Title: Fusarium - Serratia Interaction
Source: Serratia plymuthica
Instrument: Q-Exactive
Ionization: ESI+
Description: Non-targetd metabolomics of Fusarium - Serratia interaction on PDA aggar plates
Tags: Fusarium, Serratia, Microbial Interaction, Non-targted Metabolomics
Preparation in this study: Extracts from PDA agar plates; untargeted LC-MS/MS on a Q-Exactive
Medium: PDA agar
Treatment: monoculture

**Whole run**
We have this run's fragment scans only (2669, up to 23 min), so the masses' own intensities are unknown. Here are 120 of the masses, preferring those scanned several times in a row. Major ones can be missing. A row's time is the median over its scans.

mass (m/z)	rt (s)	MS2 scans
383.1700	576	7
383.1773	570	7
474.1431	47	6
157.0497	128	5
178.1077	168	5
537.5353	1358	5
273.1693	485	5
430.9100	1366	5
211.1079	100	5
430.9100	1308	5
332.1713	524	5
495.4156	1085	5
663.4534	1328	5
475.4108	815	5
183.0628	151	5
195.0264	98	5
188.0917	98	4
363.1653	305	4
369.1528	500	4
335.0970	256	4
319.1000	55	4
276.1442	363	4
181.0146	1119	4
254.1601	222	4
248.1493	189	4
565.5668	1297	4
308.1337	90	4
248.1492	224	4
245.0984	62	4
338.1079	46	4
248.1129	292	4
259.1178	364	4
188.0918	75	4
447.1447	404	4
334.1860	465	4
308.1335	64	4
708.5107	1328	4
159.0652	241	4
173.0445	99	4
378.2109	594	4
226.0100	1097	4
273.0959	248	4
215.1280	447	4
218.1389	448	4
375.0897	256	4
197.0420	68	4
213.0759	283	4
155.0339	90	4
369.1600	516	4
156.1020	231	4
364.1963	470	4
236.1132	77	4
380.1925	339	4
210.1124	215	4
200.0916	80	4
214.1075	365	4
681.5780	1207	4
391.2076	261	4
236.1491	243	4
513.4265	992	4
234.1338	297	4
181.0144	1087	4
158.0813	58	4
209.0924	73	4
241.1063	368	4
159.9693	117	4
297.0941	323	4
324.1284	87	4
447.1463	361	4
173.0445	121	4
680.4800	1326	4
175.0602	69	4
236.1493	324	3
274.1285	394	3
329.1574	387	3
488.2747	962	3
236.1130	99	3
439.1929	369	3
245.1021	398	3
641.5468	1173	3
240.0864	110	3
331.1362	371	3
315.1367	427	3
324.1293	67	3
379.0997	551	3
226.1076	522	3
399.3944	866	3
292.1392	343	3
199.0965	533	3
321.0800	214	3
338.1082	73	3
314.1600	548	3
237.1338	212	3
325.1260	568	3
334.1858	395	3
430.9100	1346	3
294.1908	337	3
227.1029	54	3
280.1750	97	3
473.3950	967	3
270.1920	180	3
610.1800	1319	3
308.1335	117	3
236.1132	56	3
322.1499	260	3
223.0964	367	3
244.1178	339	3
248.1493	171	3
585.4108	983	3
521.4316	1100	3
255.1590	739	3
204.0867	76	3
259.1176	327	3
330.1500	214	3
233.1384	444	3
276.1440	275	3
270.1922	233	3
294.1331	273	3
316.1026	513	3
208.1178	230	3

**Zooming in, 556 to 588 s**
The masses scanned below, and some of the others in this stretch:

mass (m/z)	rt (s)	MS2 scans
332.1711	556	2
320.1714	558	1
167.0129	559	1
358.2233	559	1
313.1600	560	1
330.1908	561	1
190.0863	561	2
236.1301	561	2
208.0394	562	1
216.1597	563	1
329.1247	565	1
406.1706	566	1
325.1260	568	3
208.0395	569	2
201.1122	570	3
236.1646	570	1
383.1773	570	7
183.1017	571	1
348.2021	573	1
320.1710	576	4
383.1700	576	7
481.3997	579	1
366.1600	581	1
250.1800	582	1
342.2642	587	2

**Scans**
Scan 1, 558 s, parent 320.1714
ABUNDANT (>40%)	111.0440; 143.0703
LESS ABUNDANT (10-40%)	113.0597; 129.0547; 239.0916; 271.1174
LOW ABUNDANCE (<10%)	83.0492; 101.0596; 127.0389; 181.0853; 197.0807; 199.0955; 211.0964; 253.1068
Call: Tentatively 6-O-(6-methoxy-6-oxohexanoyl) 1-O-methyl hexanedioate, COC(=O)CCCCC(=O)OC(=O)CCCCC(=O)OC (C14H22O7, [M+NH4]+).
Fragment ions:
m/z 271.1174 C13H19O6+
m/z 253.1068 C13H17O5+
m/z 239.0916 C12H15O5+
m/z 211.0964 C11H15O4+
m/z 199.0955 C10H15O4+
m/z 143.0703 C7H11O3+
m/z 129.0547 C6H9O3+
m/z 127.0389 C6H7O3+
m/z 113.0597 C6H9O2+
m/z 111.0440 C6H7O2+
m/z 101.0596 C5H9O2+
m/z 83.0492 C5H7O+
Ranked candidates for C14H22O7 [M+NH4]+:
6-O-(6-methoxy-6-oxohexanoyl) 1-O-methyl hexanedioate, COC(=O)CCCCC(=O)OC(=O)CCCCC(=O)OC, p=0.58
7-(6-carboxyhexanoyloxy)-7-oxoheptanoic acid, O=C(O)CCCCCC(=O)OC(=O)CCCCCC(=O)O, p=0.04
none of these, p=0.38

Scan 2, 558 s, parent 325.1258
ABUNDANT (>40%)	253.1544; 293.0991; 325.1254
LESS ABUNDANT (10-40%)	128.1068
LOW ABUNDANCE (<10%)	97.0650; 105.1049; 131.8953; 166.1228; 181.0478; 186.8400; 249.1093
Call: Ion formula probably C14H22NaO7+. This scan alone may not settle the call.

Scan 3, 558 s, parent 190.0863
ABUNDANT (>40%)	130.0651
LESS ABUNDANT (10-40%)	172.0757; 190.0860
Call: Likely formula C11H11NO2 ([M+H]+, ion C11H12NO2+).
Fragment ions:
m/z 190.0860 C11H12NO2+ (precursor)
m/z 172.0757 C11H10NO+
m/z 130.0651 C9H8N+

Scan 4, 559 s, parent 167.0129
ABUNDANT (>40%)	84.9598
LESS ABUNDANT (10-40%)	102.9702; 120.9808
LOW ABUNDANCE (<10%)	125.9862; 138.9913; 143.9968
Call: Reads as inorganic or metal-containing ion.

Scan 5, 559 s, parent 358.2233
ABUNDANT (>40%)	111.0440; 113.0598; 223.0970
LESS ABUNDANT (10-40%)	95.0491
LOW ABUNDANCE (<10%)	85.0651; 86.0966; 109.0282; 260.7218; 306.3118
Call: Ranked ion formulas (unconfirmed): C18H32NO6+, score 0.29. By mass alone: 113.0598 C6H9O2+, 95.0491 C6H7O+, 85.0651 C5H9O+.

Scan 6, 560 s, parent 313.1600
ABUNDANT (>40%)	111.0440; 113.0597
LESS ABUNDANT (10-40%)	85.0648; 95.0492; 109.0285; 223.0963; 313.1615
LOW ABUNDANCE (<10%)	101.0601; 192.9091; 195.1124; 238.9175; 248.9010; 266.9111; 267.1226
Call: Ranked ion formulas (unconfirmed): C11H25N2O8+, score 0.41. By mass alone: 113.0597 C6H9O2+, 111.0440 C6H7O2+, 109.0285 C6H5O2+, 95.0492 C6H7O+, 85.0648 C5H9O+.

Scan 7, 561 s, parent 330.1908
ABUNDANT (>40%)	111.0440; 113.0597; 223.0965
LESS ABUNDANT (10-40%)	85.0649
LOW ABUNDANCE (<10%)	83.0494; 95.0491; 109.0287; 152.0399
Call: Ion formula probably C16H28NO6+.
Fragment ions:
m/z 113.0597 C6H9O2+
m/z 111.0440 C6H7O2+
m/z 109.0287 C6H5O2+
m/z 95.0491 C6H7O+
m/z 85.0649 C5H9O+

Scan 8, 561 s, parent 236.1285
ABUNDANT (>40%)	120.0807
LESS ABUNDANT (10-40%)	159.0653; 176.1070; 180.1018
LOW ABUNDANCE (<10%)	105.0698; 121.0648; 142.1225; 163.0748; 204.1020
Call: Likely formula C13H17NO3 ([M+H]+, ion C13H18NO3+). Class: Carboxylic acids and derivatives.
Fragment ions:
m/z 180.1018 C10H14NO2+
m/z 176.1070 C11H14NO+
m/z 120.0807 C8H10N+
Ranked candidates for C13H17NO3 [M+H]+:
methyl (2S)-3-phenyl-2-(propanoylamino)propanoate, CCC(=O)NC(Cc1ccccc1)C(=O)OC, p=0.10
none of these, p=0.90

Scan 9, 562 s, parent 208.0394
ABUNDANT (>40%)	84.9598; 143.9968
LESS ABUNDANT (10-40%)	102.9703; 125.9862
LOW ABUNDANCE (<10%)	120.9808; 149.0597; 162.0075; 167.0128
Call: Probably not a sample metabolite as such: calcium adduct ion, CaC7H10N3O2+.

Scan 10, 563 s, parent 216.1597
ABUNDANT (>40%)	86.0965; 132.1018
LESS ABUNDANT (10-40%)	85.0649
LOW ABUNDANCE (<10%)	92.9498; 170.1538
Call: Likely formula C11H21NO3 ([M+H]+, ion C11H22NO3+). Class: Carboxylic acids and derivatives.
Fragment ions:
m/z 132.1018 C6H14NO2+
m/z 86.0965 C5H12N+
m/z 85.0649 C5H9O+
Ranked candidates for C11H21NO3 [M+H]+:
4-methyl-2-(3-methylbutanoylamino)pentanoic acid, CC(C)CC(=O)NC(CC(C)C)C(=O)O (in silico), p=0.05
4-methyl-2-(2-methylbutanoylamino)pentanoic acid, CCC(C)C(=O)NC(CC(C)C)C(=O)O, p=0.05
none of these, p=0.90

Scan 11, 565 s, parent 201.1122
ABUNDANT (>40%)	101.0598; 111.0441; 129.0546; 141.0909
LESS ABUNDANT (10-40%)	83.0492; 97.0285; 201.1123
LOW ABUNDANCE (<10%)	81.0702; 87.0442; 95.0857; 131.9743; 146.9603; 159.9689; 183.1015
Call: Ion formula C10H17O4+; adduct and structure open.
Fragment ions:
m/z 201.1123 C10H17O4+ (precursor)
m/z 183.1015 C10H15O3+
m/z 141.0909 C8H13O2+
m/z 129.0546 C6H9O3+
m/z 111.0441 C6H7O2+
m/z 101.0598 C5H9O2+
m/z 97.0285 C5H5O2+
m/z 87.0442 C4H7O2+
m/z 83.0492 C5H7O+

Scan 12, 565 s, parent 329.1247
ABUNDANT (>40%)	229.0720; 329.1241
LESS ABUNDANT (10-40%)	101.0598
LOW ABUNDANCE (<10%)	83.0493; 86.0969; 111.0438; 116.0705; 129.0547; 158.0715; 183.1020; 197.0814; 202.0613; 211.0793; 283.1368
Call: Ranked ion formulas (unconfirmed): C16H17N4O4+, score 0.74. If right, neutral C16H16N4O4, [M+H]+. Under C16H17N4O4+: assigned product ions: 229.0720 C11H9N4O2+, 158.0715 C9H8N3+, 129.0547 C6H9O3+, 111.0438 C6H7O2+, 101.0598 C5H9O2+.

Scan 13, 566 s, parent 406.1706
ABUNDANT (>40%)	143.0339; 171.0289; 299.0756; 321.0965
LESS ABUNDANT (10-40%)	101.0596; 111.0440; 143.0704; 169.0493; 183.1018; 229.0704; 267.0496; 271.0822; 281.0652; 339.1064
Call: Likely formula C17H24O10 ([M+NH4]+, ion C17H28NO10+).
Fragment ions:
m/z 339.1064 C16H19O8+
m/z 321.0965 C16H17O7+
m/z 271.0822 C12H15O7+
m/z 229.0704 C10H13O6+
m/z 183.1018 C10H15O3+
m/z 171.0289 C7H7O5+
m/z 169.0493 C8H9O4+
m/z 143.0704 C7H11O3+
m/z 143.0339 C6H7O4+
m/z 111.0440 C6H7O2+
m/z 101.0596 C5H9O2+

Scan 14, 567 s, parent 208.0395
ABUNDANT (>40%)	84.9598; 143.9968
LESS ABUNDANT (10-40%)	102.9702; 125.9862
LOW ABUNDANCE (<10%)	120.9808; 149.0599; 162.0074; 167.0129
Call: Probably not a sample metabolite as such: calcium adduct ion, CaC7H10N3O2+.

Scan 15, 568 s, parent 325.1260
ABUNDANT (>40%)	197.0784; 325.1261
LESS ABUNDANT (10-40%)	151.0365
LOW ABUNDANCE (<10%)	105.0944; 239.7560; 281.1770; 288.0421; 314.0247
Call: Ion formula probably C14H22NaO7+.
Fragment ions:
m/z 325.1261 C14H22NaO7+ (precursor)
m/z 197.0784 C8H14NaO4+
m/z 151.0365 C6H8NaO3+
Ranked candidates for C14H22O7 [M+Na]+:
Hydrolyzed cordybislactone, CC(CCC(O)C=CC(=O)O)OC(=O)C=CC(O)C(C)O, p=0.11
none of these, p=0.89

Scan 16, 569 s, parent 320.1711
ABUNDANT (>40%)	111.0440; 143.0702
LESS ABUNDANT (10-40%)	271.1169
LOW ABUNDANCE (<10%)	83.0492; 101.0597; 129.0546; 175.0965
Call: Tentatively 6-O-(6-methoxy-6-oxohexanoyl) 1-O-methyl hexanedioate, COC(=O)CCCCC(=O)OC(=O)CCCCC(=O)OC (C14H22O7, [M+NH4]+).
Fragment ions:
m/z 271.1169 C13H19O6+
m/z 143.0702 C7H11O3+
m/z 111.0440 C6H7O2+
m/z 101.0597 C5H9O2+
m/z 83.0492 C5H7O+
Ranked candidates for C14H22O7 [M+NH4]+:
6-O-(6-methoxy-6-oxohexanoyl) 1-O-methyl hexanedioate, COC(=O)CCCCC(=O)OC(=O)CCCCC(=O)OC, p=0.62
7-(6-carboxyhexanoyloxy)-7-oxoheptanoic acid, O=C(O)CCCCCC(=O)OC(=O)CCCCCC(=O)O, p=0.04
none of these, p=0.34

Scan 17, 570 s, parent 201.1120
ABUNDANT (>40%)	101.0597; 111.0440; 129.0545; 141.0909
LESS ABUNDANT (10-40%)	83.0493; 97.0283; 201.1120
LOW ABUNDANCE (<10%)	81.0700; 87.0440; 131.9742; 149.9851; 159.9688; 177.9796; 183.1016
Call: Ion formula C10H17O4+; adduct and structure open.
Fragment ions:
m/z 201.1120 C10H17O4+ (precursor)
m/z 183.1016 C10H15O3+
m/z 141.0909 C8H13O2+
m/z 129.0545 C6H9O3+
m/z 111.0440 C6H7O2+
m/z 101.0597 C5H9O2+
m/z 97.0283 C5H5O2+
m/z 87.0440 C4H7O2+
m/z 83.0493 C5H7O+
m/z 81.0700 C6H9+

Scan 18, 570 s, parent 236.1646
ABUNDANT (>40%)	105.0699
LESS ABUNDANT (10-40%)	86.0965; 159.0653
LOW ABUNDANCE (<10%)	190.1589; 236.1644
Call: Likely formula C14H21NO2 ([M+H]+, ion C14H22NO2+).
Fragment ions:
m/z 236.1644 C14H22NO2+ (precursor)
m/z 105.0699 C8H9+
m/z 86.0965 C5H12N+
Ranked candidates for C14H21NO2 [M+H]+:
4-methyl-2-(2-phenylethylamino)pentanoic acid, CC(C)CC(NCCc1ccccc1)C(=O)O, p=0.42
none of these, p=0.58

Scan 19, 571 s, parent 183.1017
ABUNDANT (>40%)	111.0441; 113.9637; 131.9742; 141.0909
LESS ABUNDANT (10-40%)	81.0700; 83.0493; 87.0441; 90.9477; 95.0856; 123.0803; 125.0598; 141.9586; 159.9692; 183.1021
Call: Ion formula C10H15O3+; adduct and structure open.
Fragment ions:
m/z 183.1021 C10H15O3+ (precursor)
m/z 141.0909 C8H13O2+
m/z 125.0598 C7H9O2+
m/z 123.0803 C8H11O+
m/z 111.0441 C6H7O2+
m/z 95.0856 C7H11+
m/z 87.0441 C4H7O2+
m/z 83.0493 C5H7O+
m/z 81.0700 C6H9+

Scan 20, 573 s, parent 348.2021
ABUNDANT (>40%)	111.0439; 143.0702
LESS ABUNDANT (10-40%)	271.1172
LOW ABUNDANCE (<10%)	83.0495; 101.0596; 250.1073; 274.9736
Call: Ion formula C16H30NO7+; adduct and structure open.
Fragment ions:
m/z 271.1172 C13H19O6+
m/z 250.1073 C13H16NO4+
m/z 143.0702 C7H11O3+
m/z 111.0439 C6H7O2+
m/z 101.0596 C5H9O2+
m/z 83.0495 C5H7O+

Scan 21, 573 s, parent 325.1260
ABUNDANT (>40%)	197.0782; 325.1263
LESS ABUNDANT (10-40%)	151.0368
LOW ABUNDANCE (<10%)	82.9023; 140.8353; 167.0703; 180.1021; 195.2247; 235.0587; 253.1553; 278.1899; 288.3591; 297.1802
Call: Likely formula C14H22O7 ([M+Na]+, ion C14H22NaO7+).
Fragment ions:
m/z 325.1263 C14H22NaO7+ (precursor)
m/z 197.0782 C8H14NaO4+
m/z 151.0368 C6H8NaO3+
Ranked candidates for C14H22O7 [M+Na]+:
Hydrolyzed cordybislactone, CC(CCC(O)C=CC(=O)O)OC(=O)C=CC(O)C(C)O, p=0.06
CC(O)CCC(O)C=CC(=O)OC(C)C(O)C=CC(=O)O (in silico), p=0.03
CC1CC(O)C(O)CCC(=O)OC(C)C(O)C=CC(=O)O1 (in silico), p=0.03
none of these, p=0.88

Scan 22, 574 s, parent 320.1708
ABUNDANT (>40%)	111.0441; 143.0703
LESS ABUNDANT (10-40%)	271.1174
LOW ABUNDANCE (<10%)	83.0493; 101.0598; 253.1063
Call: Ion formula C14H26NO7+; adduct and structure open.
Fragment ions:
m/z 271.1174 C13H19O6+
m/z 143.0703 C7H11O3+
m/z 111.0441 C6H7O2+
m/z 83.0493 C5H7O+

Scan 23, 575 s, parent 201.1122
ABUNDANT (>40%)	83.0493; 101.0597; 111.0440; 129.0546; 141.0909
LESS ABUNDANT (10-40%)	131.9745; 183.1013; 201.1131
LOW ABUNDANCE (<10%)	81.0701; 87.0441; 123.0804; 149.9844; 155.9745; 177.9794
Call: Ion formula C10H17O4+; adduct and structure open.
Fragment ions:
m/z 201.1131 C10H17O4+ (precursor)
m/z 183.1013 C10H15O3+
m/z 141.0909 C8H13O2+
m/z 129.0546 C6H9O3+
m/z 111.0440 C6H7O2+
m/z 101.0597 C5H9O2+
m/z 87.0441 C4H7O2+
m/z 83.0493 C5H7O+
m/z 81.0701 C6H9+

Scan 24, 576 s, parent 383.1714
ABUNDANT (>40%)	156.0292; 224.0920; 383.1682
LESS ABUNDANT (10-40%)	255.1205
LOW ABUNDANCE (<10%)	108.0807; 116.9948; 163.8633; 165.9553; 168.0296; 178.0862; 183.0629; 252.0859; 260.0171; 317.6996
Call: Ranked ion formulas (unconfirmed): C20H23N4O4+, score 0.77. If right, neutral C20H22N4O4, [M+H]+. Under C20H23N4O4+: assigned ions: 224.0920 C11H14NO4+, 168.0296 C7H6NO4+, 156.0292 C6H6NO4+.

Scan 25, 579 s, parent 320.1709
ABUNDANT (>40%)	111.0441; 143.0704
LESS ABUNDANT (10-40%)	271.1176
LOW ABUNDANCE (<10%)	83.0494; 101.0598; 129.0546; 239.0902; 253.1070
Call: Ion formula C14H26NO7+; adduct and structure open.
Fragment ions:
m/z 271.1176 C13H19O6+
m/z 143.0704 C7H11O3+
m/z 111.0441 C6H7O2+

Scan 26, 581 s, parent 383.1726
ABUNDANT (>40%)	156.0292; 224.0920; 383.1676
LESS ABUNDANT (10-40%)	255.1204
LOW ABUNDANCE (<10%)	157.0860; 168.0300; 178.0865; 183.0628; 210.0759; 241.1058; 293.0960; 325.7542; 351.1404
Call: Ranked ion formulas (unconfirmed): C20H23N4O4+, score 0.12.

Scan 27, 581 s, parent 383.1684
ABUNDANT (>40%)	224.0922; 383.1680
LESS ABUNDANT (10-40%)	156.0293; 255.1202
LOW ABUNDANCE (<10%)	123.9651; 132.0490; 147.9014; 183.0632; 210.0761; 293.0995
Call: Ion formula probably C17H28NaO8+. Another ion of the same compound would help confirm this.

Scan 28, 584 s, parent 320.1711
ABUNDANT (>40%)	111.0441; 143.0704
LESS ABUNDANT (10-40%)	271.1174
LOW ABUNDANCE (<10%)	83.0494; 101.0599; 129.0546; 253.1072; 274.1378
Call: Tentatively 6-O-(6-methoxy-6-oxohexanoyl) 1-O-methyl hexanedioate, COC(=O)CCCCC(=O)OC(=O)CCCCC(=O)OC (C14H22O7, [M+NH4]+).
Fragment ions:
m/z 271.1174 C13H19O6+
m/z 143.0704 C7H11O3+
m/z 111.0441 C6H7O2+
Ranked candidates for C14H22O7 [M+NH4]+:
6-O-(6-methoxy-6-oxohexanoyl) 1-O-methyl hexanedioate, COC(=O)CCCCC(=O)OC(=O)CCCCC(=O)OC, p=0.62
7-(6-carboxyhexanoyloxy)-7-oxoheptanoic acid, O=C(O)CCCCCC(=O)OC(=O)CCCCCC(=O)O, p=0.04
none of these, p=0.34

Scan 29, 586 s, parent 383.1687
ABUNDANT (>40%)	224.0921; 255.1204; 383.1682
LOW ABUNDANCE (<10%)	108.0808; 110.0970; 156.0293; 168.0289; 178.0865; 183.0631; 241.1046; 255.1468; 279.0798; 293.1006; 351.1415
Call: Ion formula probably C17H28NaO8+. This scan alone may not settle the call.

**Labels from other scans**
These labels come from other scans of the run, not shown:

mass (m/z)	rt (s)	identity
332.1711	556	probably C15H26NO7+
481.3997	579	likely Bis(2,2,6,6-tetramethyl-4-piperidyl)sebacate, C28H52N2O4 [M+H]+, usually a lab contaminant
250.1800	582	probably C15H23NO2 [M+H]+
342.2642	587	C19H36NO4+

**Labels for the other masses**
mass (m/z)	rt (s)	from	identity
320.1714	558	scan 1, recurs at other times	tentatively 6-O-(6-methoxy-6-oxohexanoyl) 1-O-methyl hexanedioate, C14H22O7 [M+NH4]+ (perhaps background, or a peak's tail)
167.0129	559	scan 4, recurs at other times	probably an inorganic or metal-containing ion (perhaps background, or a peak's tail)
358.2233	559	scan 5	not assigned
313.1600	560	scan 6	not assigned
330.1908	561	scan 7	tentatively C16H28NO6+
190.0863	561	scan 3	probably C11H11NO2 [M+H]+
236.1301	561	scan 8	probably C13H17NO3 [M+H]+
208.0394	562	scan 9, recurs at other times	probably a calcium adduct ion (perhaps background, or a peak's tail)
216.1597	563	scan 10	probably C11H21NO3 [M+H]+
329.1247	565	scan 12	not assigned
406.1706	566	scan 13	probably C17H24O10 [M+NH4]+
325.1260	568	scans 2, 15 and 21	probably C14H22O7 [M+Na]+
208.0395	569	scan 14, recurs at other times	probably a calcium adduct ion (perhaps background, or a peak's tail)
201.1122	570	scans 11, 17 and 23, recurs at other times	C10H17O4+ (perhaps background, or a peak's tail)
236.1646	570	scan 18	probably C14H21NO2 [M+H]+
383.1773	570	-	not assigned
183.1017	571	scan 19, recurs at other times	C10H15O3+ (perhaps background, or a peak's tail)
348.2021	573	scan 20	C16H30NO7+
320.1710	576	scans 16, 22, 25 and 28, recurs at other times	tentatively 6-O-(6-methoxy-6-oxohexanoyl) 1-O-methyl hexanedioate, C14H22O7 [M+NH4]+ (perhaps background, or a peak's tail)
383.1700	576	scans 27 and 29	tentatively C17H28NaO8+
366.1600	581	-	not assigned